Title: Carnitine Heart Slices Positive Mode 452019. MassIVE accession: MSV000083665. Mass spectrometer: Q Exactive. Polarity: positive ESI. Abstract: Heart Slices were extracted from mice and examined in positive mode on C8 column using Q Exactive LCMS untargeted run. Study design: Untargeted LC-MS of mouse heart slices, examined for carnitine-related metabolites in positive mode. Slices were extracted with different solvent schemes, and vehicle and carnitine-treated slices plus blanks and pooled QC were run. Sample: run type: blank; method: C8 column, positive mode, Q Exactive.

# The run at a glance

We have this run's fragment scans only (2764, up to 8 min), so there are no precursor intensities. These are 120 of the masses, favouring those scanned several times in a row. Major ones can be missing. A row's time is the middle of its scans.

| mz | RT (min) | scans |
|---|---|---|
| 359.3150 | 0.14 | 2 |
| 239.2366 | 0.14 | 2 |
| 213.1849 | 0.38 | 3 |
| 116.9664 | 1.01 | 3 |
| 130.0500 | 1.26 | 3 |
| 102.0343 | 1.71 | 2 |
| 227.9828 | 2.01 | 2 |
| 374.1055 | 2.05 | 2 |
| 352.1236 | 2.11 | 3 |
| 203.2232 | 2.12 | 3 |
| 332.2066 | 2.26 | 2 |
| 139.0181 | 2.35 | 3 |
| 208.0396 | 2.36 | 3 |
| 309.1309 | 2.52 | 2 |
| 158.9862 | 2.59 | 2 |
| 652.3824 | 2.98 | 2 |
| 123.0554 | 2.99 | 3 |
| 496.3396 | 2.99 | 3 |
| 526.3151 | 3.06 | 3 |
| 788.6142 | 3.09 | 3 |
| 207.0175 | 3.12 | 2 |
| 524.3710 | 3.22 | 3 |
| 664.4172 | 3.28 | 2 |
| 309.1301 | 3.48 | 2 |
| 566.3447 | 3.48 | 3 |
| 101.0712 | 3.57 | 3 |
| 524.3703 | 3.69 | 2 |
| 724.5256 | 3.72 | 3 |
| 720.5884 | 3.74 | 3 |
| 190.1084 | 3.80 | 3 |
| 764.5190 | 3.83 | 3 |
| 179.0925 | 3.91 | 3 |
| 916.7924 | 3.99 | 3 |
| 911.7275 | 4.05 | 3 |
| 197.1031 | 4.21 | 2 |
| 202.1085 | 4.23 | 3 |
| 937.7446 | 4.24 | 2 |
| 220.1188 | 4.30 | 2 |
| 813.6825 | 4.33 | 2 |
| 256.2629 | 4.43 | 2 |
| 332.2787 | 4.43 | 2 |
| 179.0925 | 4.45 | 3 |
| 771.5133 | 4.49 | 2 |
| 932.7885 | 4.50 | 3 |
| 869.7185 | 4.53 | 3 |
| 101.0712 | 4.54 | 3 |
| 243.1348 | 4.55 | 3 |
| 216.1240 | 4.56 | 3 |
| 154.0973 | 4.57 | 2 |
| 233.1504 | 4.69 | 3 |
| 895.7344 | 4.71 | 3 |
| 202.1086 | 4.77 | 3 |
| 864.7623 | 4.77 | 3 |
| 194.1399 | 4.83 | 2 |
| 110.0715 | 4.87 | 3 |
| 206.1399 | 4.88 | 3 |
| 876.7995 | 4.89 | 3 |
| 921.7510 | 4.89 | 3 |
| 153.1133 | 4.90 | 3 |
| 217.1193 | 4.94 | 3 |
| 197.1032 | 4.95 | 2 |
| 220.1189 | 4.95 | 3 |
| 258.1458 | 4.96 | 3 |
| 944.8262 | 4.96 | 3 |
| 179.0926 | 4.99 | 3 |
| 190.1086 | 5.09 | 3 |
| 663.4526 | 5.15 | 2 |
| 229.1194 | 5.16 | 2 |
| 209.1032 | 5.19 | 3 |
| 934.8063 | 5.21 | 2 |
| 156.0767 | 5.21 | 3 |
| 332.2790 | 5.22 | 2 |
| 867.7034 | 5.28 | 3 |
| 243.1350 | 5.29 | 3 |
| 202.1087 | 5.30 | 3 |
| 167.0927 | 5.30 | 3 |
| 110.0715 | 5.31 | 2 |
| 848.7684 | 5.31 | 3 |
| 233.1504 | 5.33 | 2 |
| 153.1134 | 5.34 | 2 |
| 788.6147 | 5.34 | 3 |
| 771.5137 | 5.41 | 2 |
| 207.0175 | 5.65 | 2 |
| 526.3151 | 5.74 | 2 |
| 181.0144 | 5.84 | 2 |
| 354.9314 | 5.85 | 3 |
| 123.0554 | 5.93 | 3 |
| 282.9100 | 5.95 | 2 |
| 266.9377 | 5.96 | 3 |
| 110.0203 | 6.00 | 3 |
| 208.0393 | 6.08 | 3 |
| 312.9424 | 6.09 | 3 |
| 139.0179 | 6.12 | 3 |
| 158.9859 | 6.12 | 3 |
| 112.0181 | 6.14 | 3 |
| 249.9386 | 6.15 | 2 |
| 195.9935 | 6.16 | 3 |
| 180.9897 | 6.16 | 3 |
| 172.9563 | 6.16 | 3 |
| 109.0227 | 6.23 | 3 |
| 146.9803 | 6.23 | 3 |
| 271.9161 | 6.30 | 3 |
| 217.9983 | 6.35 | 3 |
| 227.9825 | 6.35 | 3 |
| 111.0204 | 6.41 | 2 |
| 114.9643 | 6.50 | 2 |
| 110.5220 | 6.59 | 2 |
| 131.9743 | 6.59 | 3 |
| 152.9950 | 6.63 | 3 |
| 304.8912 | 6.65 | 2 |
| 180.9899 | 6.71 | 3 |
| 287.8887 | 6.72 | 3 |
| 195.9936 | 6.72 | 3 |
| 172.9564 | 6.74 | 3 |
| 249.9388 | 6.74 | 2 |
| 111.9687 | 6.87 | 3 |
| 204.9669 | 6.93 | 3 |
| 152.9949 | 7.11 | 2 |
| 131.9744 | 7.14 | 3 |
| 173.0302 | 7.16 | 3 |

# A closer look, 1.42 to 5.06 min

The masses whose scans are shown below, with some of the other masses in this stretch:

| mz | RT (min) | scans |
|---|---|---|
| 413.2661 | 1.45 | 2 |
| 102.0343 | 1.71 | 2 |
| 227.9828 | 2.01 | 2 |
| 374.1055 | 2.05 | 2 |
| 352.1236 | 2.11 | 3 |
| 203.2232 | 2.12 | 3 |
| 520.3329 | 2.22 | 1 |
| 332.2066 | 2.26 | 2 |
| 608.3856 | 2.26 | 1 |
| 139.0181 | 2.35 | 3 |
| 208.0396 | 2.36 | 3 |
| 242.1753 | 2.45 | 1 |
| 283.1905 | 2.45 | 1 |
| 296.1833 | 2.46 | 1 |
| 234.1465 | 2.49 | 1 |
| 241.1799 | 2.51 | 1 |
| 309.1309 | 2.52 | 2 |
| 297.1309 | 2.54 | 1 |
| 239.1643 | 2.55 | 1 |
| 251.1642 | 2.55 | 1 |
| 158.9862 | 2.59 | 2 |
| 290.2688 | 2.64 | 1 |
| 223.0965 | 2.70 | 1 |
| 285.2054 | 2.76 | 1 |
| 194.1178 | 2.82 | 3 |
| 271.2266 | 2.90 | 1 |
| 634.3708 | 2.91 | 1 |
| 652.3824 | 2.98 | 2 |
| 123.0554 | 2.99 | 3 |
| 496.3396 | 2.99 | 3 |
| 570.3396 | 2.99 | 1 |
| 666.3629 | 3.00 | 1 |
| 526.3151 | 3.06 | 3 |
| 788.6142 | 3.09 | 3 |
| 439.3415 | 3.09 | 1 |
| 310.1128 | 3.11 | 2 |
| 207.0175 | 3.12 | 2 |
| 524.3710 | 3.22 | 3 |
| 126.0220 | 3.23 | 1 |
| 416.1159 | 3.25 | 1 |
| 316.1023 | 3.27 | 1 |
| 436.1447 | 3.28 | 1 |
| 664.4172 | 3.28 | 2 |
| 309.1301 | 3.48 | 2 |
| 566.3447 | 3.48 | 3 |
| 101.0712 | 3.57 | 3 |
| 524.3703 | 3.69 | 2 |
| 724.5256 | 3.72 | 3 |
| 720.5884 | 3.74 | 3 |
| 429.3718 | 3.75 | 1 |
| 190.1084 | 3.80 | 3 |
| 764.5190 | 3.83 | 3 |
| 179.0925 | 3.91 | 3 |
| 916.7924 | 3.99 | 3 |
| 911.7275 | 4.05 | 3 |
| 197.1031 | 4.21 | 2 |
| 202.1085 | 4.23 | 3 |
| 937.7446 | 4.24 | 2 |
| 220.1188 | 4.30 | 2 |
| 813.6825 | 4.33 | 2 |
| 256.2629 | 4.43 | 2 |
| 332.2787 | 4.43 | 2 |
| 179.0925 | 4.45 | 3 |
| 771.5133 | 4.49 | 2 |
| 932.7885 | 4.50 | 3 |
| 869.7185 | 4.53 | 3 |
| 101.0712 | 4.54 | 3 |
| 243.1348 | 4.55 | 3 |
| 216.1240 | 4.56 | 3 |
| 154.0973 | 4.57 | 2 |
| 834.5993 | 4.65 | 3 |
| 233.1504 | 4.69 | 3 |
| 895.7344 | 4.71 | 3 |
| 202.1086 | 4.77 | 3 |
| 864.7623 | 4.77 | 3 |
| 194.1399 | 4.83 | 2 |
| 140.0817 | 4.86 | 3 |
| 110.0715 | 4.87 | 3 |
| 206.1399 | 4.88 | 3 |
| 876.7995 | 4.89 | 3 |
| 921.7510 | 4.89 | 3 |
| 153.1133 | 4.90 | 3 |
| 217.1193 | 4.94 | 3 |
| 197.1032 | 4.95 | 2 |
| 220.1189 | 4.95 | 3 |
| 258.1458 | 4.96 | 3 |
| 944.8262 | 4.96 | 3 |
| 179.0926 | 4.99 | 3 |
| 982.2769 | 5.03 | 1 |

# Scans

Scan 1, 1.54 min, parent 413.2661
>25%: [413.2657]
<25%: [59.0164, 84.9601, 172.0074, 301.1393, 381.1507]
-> Best ion formula, uncertain: C24H38NaO4+.

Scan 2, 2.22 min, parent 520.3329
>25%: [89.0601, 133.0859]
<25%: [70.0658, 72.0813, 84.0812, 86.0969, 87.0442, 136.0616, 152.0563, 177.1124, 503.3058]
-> The ion is C22H50NO12+. (p = 0.98). Class: Organooxygen compounds.
Assigned peaks: 503.3058: C22H47O12+ (loss of NH3); 177.1124: C8H17O4+; 152.0563: C4H10NO5+; 133.0859: C6H13O3+; 89.0601: C4H9O2+; 87.0442: C4H7O2+

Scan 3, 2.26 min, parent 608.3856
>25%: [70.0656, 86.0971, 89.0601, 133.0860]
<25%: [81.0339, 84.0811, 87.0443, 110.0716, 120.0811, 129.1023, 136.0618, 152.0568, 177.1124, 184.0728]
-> The ion is C26H58NO14+. (p = 1.00). Class: Organooxygen compounds.
Assigned peaks: 177.1124: C8H17O4+; 133.0860: C6H13O3+; 89.0601: C4H9O2+; 87.0443: C4H7O2+; 81.0339: C5H5O+

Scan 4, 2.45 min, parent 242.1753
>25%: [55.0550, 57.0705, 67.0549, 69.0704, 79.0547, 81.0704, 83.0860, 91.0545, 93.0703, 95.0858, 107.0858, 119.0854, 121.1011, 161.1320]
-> Ion C13H24NO3+, likely [M+NH4]+ of C13H20O3; structure open. (p = 0.81).
Assigned peaks: 161.1320: C12H17+; 121.1011: C9H13+; 119.0854: C9H11+; 107.0858: C8H11+; 95.0858: C7H11+; 93.0703: C7H9+; 91.0545: C7H7+; 83.0860: C6H11+; 81.0704: C6H9+; 79.0547: C6H7+; 69.0704: C5H9+; 67.0549: C5H7+; 57.0705: C4H9+; 55.0550: C4H7+

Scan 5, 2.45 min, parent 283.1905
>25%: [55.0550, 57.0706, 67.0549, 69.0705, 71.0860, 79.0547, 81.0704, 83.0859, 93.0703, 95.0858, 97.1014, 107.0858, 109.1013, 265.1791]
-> The ion is C16H27O4+. (p = 0.99).
Assigned peaks: 109.1013: C8H13+; 107.0858: C8H11+; 97.1014: C7H13+; 95.0858: C7H11+; 93.0703: C7H9+; 83.0859: C6H11+; 81.0704: C6H9+; 79.0547: C6H7+; 71.0860: C5H11+; 69.0705: C5H9+; 67.0549: C5H7+; 57.0706: C4H9+; 55.0550: C4H7+

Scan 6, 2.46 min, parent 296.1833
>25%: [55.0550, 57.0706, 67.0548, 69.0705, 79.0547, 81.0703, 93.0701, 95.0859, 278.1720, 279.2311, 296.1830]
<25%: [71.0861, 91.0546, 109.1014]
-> The ion is C14H27NNaO4+. This ion alone may not settle the call. (p = 0.92).
Assigned peaks: 296.1830: C14H27NNaO4+ (precursor); 109.1014: C8H13+; 95.0859: C7H11+; 93.0701: C7H9+; 91.0546: C7H7+; 81.0703: C6H9+; 79.0547: C6H7+; 71.0861: C5H11+; 69.0705: C5H9+; 67.0548: C5H7+; 57.0706: C4H9+; 55.0550: C4H7+

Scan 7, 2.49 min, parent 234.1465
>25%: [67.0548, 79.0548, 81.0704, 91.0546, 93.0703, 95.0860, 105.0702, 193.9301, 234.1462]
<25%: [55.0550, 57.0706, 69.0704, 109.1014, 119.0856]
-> The ion is C12H21NNaO2+. This ion alone may not settle the call. (p = 0.91).
Assigned peaks: 234.1462: C12H21NNaO2+ (precursor); 119.0856: C9H11+; 109.1014: C8H13+; 105.0702: C8H9+; 95.0860: C7H11+; 93.0703: C7H9+; 91.0546: C7H7+; 81.0704: C6H9+; 79.0548: C6H7+; 69.0704: C5H9+; 67.0548: C5H7+; 57.0706: C4H9+; 55.0550: C4H7+

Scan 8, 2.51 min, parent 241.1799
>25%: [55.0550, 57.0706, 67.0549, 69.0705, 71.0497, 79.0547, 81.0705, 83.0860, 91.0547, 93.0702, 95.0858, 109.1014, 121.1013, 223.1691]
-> The ion is C14H25O3+. (p = 1.00).
Assigned peaks: 223.1691: C14H23O2+ (loss of H2O); 121.1013: C9H13+; 109.1014: C8H13+; 95.0858: C7H11+; 93.0702: C7H9+; 91.0547: C7H7+; 83.0860: C6H11+; 81.0705: C6H9+; 79.0547: C6H7+; 71.0497: C4H7O+; 69.0705: C5H9+; 67.0549: C5H7+; 57.0706: C4H9+; 55.0550: C4H7+

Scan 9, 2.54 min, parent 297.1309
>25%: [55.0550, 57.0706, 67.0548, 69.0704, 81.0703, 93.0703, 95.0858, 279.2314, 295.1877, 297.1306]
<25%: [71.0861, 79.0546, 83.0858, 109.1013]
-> The ion is C13H22NaO6+. This ion alone may not settle the call. (p = 0.92).
Assigned peaks: 297.1306: C13H22NaO6+ (precursor); 109.1013: C8H13+; 95.0858: C7H11+; 93.0703: C7H9+; 83.0858: C6H11+; 81.0703: C6H9+; 79.0546: C6H7+; 71.0861: C5H11+; 69.0704: C5H9+; 67.0548: C5H7+; 57.0706: C4H9+; 55.0550: C4H7+

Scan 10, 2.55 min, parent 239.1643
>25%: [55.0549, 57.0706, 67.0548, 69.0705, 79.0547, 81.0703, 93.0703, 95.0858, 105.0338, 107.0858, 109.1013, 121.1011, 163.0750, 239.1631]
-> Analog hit: FA 18:3;O | [M+H]+ | delta -56.0626 | -C4H8. That gives C14H22O3 ([M+H]+). The scaffold is a hypothesis.
Assigned peaks: 239.1631: C14H23O3+ (precursor); 121.1011: C9H13+; 109.1013: C8H13+; 107.0858: C8H11+; 95.0858: C7H11+; 93.0703: C7H9+; 81.0703: C6H9+; 79.0547: C6H7+; 69.0705: C5H9+; 67.0548: C5H7+; 57.0706: C4H9+; 55.0549: C4H7+

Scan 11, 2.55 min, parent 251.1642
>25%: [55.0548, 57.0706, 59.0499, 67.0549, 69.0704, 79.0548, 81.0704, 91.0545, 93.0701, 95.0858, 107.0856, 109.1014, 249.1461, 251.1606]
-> The ion is C15H23O3+. (p = 1.00).
Assigned peaks: 109.1014: C8H13+; 107.0856: C8H11+; 95.0858: C7H11+; 93.0701: C7H9+; 91.0545: C7H7+; 81.0704: C6H9+; 79.0548: C6H7+; 69.0704: C5H9+; 67.0549: C5H7+; 59.0499: C3H7O+; 57.0706: C4H9+; 55.0548: C4H7+

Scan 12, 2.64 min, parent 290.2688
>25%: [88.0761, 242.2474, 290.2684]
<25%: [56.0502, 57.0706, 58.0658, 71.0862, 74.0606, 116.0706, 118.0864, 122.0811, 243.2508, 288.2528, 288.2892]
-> The ion is C16H36NO3+. (p = 0.99). Class: Organonitrogen compounds.
Assigned peaks: 290.2684: C16H36NO3+ (precursor); 242.2474: C15H32NO+ (loss of CH4O2); 122.0811: C4H12NO3+; 118.0864: C5H12NO2+; 116.0706: C5H10NO2+; 88.0761: C4H10NO+; 74.0606: C3H8NO+; 71.0862: C5H11+; 58.0658: C3H8N+; 57.0706: C4H9+; 56.0502: C3H6N+

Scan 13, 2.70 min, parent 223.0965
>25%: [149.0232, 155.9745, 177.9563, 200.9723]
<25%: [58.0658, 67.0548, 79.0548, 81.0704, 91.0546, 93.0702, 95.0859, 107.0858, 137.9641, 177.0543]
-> The ion is C12H15O4+. (p = 0.96).
Chance of each structure for C12H14O4 [M+H]+: Monobutyl phthalate, CCCCOC(=O)c1ccccc1C(=O)O (0.07); Diethyl phthalate, CCOC(=O)c1ccccc1C(=O)OCC (0.05); not listed (0.88)
Assigned peaks: 177.0543: C10H9O3+ (loss of C2H6O); 149.0232: C8H5O3+ (loss of C4H10O); 107.0858: C8H11+; 95.0859: C7H11+; 93.0702: C7H9+; 91.0546: C7H7+; 81.0704: C6H9+; 79.0548: C6H7+; 67.0548: C5H7+

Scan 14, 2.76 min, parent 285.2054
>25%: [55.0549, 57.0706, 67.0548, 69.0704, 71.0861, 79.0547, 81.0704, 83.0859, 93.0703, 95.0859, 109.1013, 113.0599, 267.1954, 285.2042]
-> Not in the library, but it fragments like FA 14:1 offset by +58.0055 = +C2H2O2. Formula C16H28O4, [M+H]+. The formula is firmer than the structure.
Assigned peaks: 285.2042: C16H29O4+ (precursor); 267.1954: C16H27O3+ (loss of H2O); 113.0599: C6H9O2+; 109.1013: C8H13+; 95.0859: C7H11+; 93.0703: C7H9+; 83.0859: C6H11+; 81.0704: C6H9+; 79.0547: C6H7+; 71.0861: C5H11+; 69.0704: C5H9+; 67.0548: C5H7+; 57.0706: C4H9+; 55.0549: C4H7+

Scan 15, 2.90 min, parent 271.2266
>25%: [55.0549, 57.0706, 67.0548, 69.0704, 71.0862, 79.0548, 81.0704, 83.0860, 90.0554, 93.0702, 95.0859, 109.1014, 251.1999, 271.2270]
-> The ion is C16H31O3+. (p = 0.99).
Assigned peaks: 271.2270: C16H31O3+ (precursor); 109.1014: C8H13+; 95.0859: C7H11+; 93.0702: C7H9+; 83.0860: C6H11+; 81.0704: C6H9+; 79.0548: C6H7+; 71.0862: C5H11+; 69.0704: C5H9+; 67.0548: C5H7+; 57.0706: C4H9+; 55.0549: C4H7+

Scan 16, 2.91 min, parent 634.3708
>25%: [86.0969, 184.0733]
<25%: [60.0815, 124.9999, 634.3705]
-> The ion is C31H57NO10P+. (p = 0.98). Class: Glycerophospholipids.
Assigned peaks: 634.3705: C31H57NO10P+ (precursor); 184.0733: C5H15NO4P+; 124.9999: C2H6O4P+; 86.0969: C5H12N+; 60.0815: C3H10N+

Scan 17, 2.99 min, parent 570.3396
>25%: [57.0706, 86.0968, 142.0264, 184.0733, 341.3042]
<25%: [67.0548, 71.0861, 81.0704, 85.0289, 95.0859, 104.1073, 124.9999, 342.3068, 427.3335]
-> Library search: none. No formula scored well. Fragments with one fitting formula: 104.1073 C5H14NO+, 95.0859 C7H11+, 86.0968 C5H12N+, 85.0289 C4H5O2+, 81.0704 C6H9+, 71.0861 C5H11+, 67.0548 C5H7+, 57.0706 C4H9+.

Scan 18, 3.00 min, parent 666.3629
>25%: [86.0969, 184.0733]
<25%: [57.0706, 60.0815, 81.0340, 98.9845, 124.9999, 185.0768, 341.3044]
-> A weak lead: PS 25:2;O2, C31H56NO12P, [M+H]+. (p = 0.86).
Assigned peaks: 341.3044: C21H41O3+; 184.0733: C5H15NO4P+; 124.9999: C2H6O4P+; 98.9845: H4O4P+; 86.0969: C5H12N+; 81.0340: C5H5O+; 60.0815: C3H10N+; 57.0706: C4H9+

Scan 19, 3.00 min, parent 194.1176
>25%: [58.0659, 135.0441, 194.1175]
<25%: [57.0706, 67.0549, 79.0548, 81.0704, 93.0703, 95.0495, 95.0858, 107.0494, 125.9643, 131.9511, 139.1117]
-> Ion C11H16NO2+, likely [M+H]+ of C11H15NO2; structure open. (p = 0.71).
Assigned peaks: 194.1175: C11H16NO2+ (precursor); 139.1117: C9H15O+ (loss of C2HNO); 135.0441: C8H7O2+ (loss of C3H9N); 107.0494: C7H7O+ (loss of C4H9NO); 95.0858: C7H11+ (loss of C4H5NO2); 95.0495: C6H7O+ (loss of C5H9NO); 93.0703: C7H9+; 81.0704: C6H9+; 79.0548: C6H7+; 67.0549: C5H7+; 58.0659: C3H8N+; 57.0706: C4H9+

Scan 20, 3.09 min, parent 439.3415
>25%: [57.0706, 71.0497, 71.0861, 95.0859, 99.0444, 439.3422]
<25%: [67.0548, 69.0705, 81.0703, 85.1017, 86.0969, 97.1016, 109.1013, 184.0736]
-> Precursor ion composition C26H47O5+; no structure assigned.
Assigned peaks: 439.3422: C26H47O5+ (precursor); 109.1013: C8H13+; 99.0444: C5H7O2+; 97.1016: C7H13+; 95.0859: C7H11+; 85.1017: C6H13+; 81.0703: C6H9+; 71.0861: C5H11+; 71.0497: C4H7O+; 69.0705: C5H9+; 67.0548: C5H7+; 57.0706: C4H9+

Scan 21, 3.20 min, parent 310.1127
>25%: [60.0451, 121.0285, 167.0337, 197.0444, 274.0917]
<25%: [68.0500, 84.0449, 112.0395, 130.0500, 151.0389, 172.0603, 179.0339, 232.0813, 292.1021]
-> [M+H]+ of N-acetylneuraminate (C11H19NO9); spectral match. C1(N=C(C)O)C(O)CC(O)(C(=O)O)OC1C(O)C(O)CO Could also be Aceneuramic acid (CC(=O)NC(C(O)CC(=O)C(=O)O)C(O)C(O)C(O)CO). (Organic oxygen compounds > Organooxygen compounds).
Assigned peaks: 274.0917: C11H16NO7+ (loss of 2 H2O); 232.0813: C9H14NO6+ (loss of C2H6O3); 197.0444: C9H9O5+; 179.0339: C9H7O4+; 172.0603: C7H10NO4+; 167.0337: C8H7O4+; 151.0389: C8H7O3+; 130.0500: C5H8NO3+; 121.0285: C7H5O2+; 112.0395: C5H6NO2+; 84.0449: C4H6NO+; 68.0500: C4H6N+; 60.0451: C2H6NO+

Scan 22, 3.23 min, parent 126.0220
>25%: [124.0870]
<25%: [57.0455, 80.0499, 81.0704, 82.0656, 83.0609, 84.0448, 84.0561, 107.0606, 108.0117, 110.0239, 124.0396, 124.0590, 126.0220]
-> The ion is C2H8NO3S+. Some main peaks are unassigned, so the spectrum may be mixed.

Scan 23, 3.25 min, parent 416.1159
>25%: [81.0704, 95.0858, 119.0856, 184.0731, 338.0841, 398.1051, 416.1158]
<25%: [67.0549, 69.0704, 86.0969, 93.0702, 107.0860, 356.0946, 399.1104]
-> Formula only (level 4): C21H21NO6S, [M+H]+.
Assigned peaks: 416.1158: C21H22NO6S+ (precursor); 398.1051: C21H20NO5S+ (loss of H2O); 356.0946: C19H18NO4S+ (loss of C2H4O2); 338.0841: C19H16NO3S+ (loss of C2H6O3); 119.0856: C9H11+; 107.0860: C8H11+; 95.0858: C7H11+; 93.0702: C7H9+; 86.0969: C5H12N+; 81.0704: C6H9+; 69.0704: C5H9+; 67.0549: C5H7+

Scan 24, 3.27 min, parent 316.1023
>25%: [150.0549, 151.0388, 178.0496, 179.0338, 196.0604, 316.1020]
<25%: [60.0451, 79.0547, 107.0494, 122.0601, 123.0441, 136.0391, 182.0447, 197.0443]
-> The ion is C13H18NO8+. May be an in-source fragment. (p = 1.00).
Assigned peaks: 316.1020: C13H18NO8+ (precursor); 197.0443: C9H9O5+; 196.0604: C9H10NO4+; 182.0447: C8H8NO4+; 179.0338: C9H7O4+; 178.0496: C9H8NO3+; 151.0388: C8H7O3+; 150.0549: C8H8NO2+; 136.0391: C7H6NO2+; 123.0441: C7H7O2+; 122.0601: C7H8NO+; 107.0494: C7H7O+; 79.0547: C6H7+; 60.0451: C2H6NO+

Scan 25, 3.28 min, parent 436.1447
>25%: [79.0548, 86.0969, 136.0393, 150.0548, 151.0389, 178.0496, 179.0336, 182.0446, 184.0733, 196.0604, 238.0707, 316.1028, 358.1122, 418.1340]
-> Level 4: C17H26NO12+.
Assigned peaks: 418.1340: C17H24NO11+ (loss of H2O); 316.1028: C13H18NO8+; 238.0707: C11H12NO5+; 196.0604: C9H10NO4+; 182.0446: C8H8NO4+; 179.0336: C9H7O4+; 178.0496: C9H8NO3+; 151.0389: C8H7O3+; 150.0548: C8H8NO2+; 136.0393: C7H6NO2+; 86.0969: C5H12N+; 79.0548: C6H7+

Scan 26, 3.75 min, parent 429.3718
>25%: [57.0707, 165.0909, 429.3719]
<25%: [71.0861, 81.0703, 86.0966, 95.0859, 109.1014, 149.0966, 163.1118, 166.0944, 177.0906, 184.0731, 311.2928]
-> Level 4: C29H49O2+.
Assigned peaks: 429.3719: C29H49O2+ (precursor); 177.0906: C11H13O2+; 165.0909: C10H13O2+; 163.1118: C11H15O+; 149.0966: C10H13O+; 109.1014: C8H13+; 95.0859: C7H11+; 81.0703: C6H9+; 71.0861: C5H11+; 57.0707: C4H9+

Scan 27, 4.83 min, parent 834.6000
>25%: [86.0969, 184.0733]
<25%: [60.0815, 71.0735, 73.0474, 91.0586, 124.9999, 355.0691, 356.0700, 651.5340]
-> Level 3: PC 40:6 | C48H84NO8P | [M+H]+.
Assigned peaks: 184.0733: C5H15NO4P+; 124.9999: C2H6O4P+; 86.0969: C5H12N+; 60.0815: C3H10N+

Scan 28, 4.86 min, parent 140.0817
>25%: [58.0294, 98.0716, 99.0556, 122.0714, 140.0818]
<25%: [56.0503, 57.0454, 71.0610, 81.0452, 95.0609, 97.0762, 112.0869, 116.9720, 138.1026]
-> Ion C6H10N3O+, likely [M+H]+ of C6H9N3O; structure open. (p = 0.86).
Assigned peaks: 140.0818: C6H10N3O+ (precursor); 122.0714: C6H8N3+ (loss of H2O); 112.0869: C5H10N3+ (loss of CO); 99.0556: C4H7N2O+ (loss of C2H3N); 98.0716: C4H8N3+ (loss of C2H2O); 97.0762: C5H9N2+ (loss of HNCO); 95.0609: C5H7N2+ (loss of CH3NO); 81.0452: C4H5N2+ (loss of C2H5NO); 71.0610: C3H7N2+ (loss of C3H3NO); 58.0294: C2H4NO+ (loss of C4H6N2); 57.0454: C2H5N2+ (loss of C4H5NO); 56.0503: C3H6N+ (loss of C3H4N2O)

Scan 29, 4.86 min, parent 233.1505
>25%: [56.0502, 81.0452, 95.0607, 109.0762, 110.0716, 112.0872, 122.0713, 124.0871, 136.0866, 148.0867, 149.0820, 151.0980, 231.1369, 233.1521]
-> The ion is C11H17N6+. This ion alone may not settle the call. (p = 0.92).
Assigned peaks: 233.1521: C11H17N6+ (precursor); 151.0980: C7H11N4+ (loss of C4H6N2); 149.0820: C7H9N4+ (loss of C4H8N2); 148.0867: C8H10N3+ (loss of C3H7N3); 136.0866: C7H10N3+ (loss of C4H7N3); 124.0871: C6H10N3+; 122.0713: C6H8N3+; 112.0872: C5H10N3+; 110.0716: C5H8N3+; 109.0762: C6H9N2+; 95.0607: C5H7N2+; 81.0452: C4H5N2+; 56.0502: C3H6N+

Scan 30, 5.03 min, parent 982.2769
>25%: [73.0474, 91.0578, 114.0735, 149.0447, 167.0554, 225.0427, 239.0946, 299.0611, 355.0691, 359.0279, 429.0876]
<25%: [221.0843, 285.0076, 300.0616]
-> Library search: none. No formula scored well.

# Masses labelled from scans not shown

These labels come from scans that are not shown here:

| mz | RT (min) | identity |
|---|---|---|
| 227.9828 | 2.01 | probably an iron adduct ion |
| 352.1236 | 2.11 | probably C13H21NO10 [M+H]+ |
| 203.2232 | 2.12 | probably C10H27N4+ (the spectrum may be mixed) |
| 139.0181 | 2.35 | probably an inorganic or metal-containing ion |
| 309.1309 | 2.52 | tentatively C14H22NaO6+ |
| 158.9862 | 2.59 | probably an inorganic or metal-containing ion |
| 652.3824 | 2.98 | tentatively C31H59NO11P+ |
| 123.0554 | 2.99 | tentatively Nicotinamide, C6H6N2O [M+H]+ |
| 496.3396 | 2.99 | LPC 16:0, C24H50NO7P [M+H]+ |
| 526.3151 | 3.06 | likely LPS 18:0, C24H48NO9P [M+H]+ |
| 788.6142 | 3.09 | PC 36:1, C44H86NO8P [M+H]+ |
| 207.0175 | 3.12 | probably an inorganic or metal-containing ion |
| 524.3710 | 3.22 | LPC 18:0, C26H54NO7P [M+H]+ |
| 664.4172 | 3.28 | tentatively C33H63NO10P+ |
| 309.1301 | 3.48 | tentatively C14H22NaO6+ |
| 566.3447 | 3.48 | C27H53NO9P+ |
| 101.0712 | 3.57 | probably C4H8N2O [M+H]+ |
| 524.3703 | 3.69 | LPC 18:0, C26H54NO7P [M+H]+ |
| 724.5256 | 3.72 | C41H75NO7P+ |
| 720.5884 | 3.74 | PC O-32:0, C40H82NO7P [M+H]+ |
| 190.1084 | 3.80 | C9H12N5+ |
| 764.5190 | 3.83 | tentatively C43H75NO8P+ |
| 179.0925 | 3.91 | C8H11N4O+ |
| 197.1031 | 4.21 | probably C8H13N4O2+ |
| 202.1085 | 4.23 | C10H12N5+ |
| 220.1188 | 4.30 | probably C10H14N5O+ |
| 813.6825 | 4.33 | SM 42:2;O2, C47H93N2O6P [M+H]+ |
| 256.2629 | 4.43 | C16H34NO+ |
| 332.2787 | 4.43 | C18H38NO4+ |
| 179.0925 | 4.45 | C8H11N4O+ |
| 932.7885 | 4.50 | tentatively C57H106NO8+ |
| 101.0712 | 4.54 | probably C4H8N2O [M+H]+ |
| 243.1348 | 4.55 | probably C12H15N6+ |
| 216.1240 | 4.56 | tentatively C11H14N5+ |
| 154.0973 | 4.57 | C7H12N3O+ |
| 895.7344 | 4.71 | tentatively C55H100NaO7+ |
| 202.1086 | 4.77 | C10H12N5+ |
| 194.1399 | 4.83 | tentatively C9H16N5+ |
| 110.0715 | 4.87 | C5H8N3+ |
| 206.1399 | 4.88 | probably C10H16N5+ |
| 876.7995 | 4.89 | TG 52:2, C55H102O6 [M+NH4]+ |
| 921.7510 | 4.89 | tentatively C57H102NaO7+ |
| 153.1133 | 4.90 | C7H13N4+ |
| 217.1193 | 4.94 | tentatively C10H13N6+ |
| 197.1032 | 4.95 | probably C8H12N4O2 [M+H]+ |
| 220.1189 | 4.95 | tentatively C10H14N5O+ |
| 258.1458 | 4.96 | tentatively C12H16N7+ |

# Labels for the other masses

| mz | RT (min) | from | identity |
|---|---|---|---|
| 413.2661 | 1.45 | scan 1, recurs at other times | tentatively C24H38NaO4+ (perhaps background, or a peak's tail) |
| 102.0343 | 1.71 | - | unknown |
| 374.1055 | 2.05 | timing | probably [M+Na]+ of the molecule that gives 352.1236 (C13H21NO10) |
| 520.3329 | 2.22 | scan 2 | C22H50NO12+ |
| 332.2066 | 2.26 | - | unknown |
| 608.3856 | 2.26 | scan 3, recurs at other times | C26H58NO14+ (perhaps background, or a peak's tail) |
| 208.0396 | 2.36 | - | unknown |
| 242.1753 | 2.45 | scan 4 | probably C13H20O3 [M+NH4]+ |
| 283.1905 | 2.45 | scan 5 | C16H27O4+ |
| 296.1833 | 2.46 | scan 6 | probably C14H27NNaO4+ |
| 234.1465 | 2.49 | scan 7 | probably C12H21NNaO2+ |
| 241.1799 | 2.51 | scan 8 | C14H25O3+ |
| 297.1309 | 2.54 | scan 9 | probably C13H22NaO6+ |
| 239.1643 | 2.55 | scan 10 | probably C14H22O3 [M+H]+ |
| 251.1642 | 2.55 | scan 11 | C15H23O3+ |
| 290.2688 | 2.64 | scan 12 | C16H36NO3+ |
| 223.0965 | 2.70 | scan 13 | C12H15O4+ |
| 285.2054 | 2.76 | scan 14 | probably C16H28O4 [M+H]+ |
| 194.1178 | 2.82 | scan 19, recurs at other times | probably C11H15NO2 [M+H]+ (perhaps background, or a peak's tail) |
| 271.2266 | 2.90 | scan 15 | C16H31O3+ |
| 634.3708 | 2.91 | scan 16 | C31H57NO10P+ |
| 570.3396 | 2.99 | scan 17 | unknown |
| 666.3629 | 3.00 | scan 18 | tentatively PS 25:2;O2, C31H56NO12P [M+H]+ |
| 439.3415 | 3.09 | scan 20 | C26H47O5+ |
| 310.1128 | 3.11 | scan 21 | putatively N-acetylneuraminate or an isomer, C11H19NO9 [M+H]+ |
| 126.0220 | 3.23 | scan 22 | probably C2H8NO3S+ (the spectrum may be mixed) |
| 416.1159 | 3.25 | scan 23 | probably C21H21NO6S [M+H]+ |
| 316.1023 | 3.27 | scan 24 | C13H18NO8+ |
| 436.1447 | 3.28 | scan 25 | C17H26NO12+ |
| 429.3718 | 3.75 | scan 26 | C29H49O2+ |
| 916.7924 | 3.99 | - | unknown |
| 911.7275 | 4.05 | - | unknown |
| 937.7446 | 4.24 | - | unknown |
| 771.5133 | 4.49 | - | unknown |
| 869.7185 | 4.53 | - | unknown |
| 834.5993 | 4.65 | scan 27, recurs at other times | PC 40:6, C48H84NO8P [M+H]+ (perhaps background, or a peak's tail) |
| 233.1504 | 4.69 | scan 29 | probably C11H17N6+ |
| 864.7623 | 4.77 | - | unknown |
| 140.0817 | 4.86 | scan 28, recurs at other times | probably C6H9N3O [M+H]+ (perhaps background, or a peak's tail) |
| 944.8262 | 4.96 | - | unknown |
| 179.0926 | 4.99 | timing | probably [M+H-H2O]+ of the molecule that gives 197.1032 (C8H12N4O2) |
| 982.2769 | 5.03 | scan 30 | unknown |

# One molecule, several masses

- At 2.11 min, 2 masses probably come from one molecule, C13H21NO10: 352.1236 [M+H]+ and 374.1055 [M+Na]+.
- At 4.95 min, 2 masses probably come from one molecule, C8H12N4O2: 197.1032 [M+H]+ and 179.0926 [M+H-H2O]+.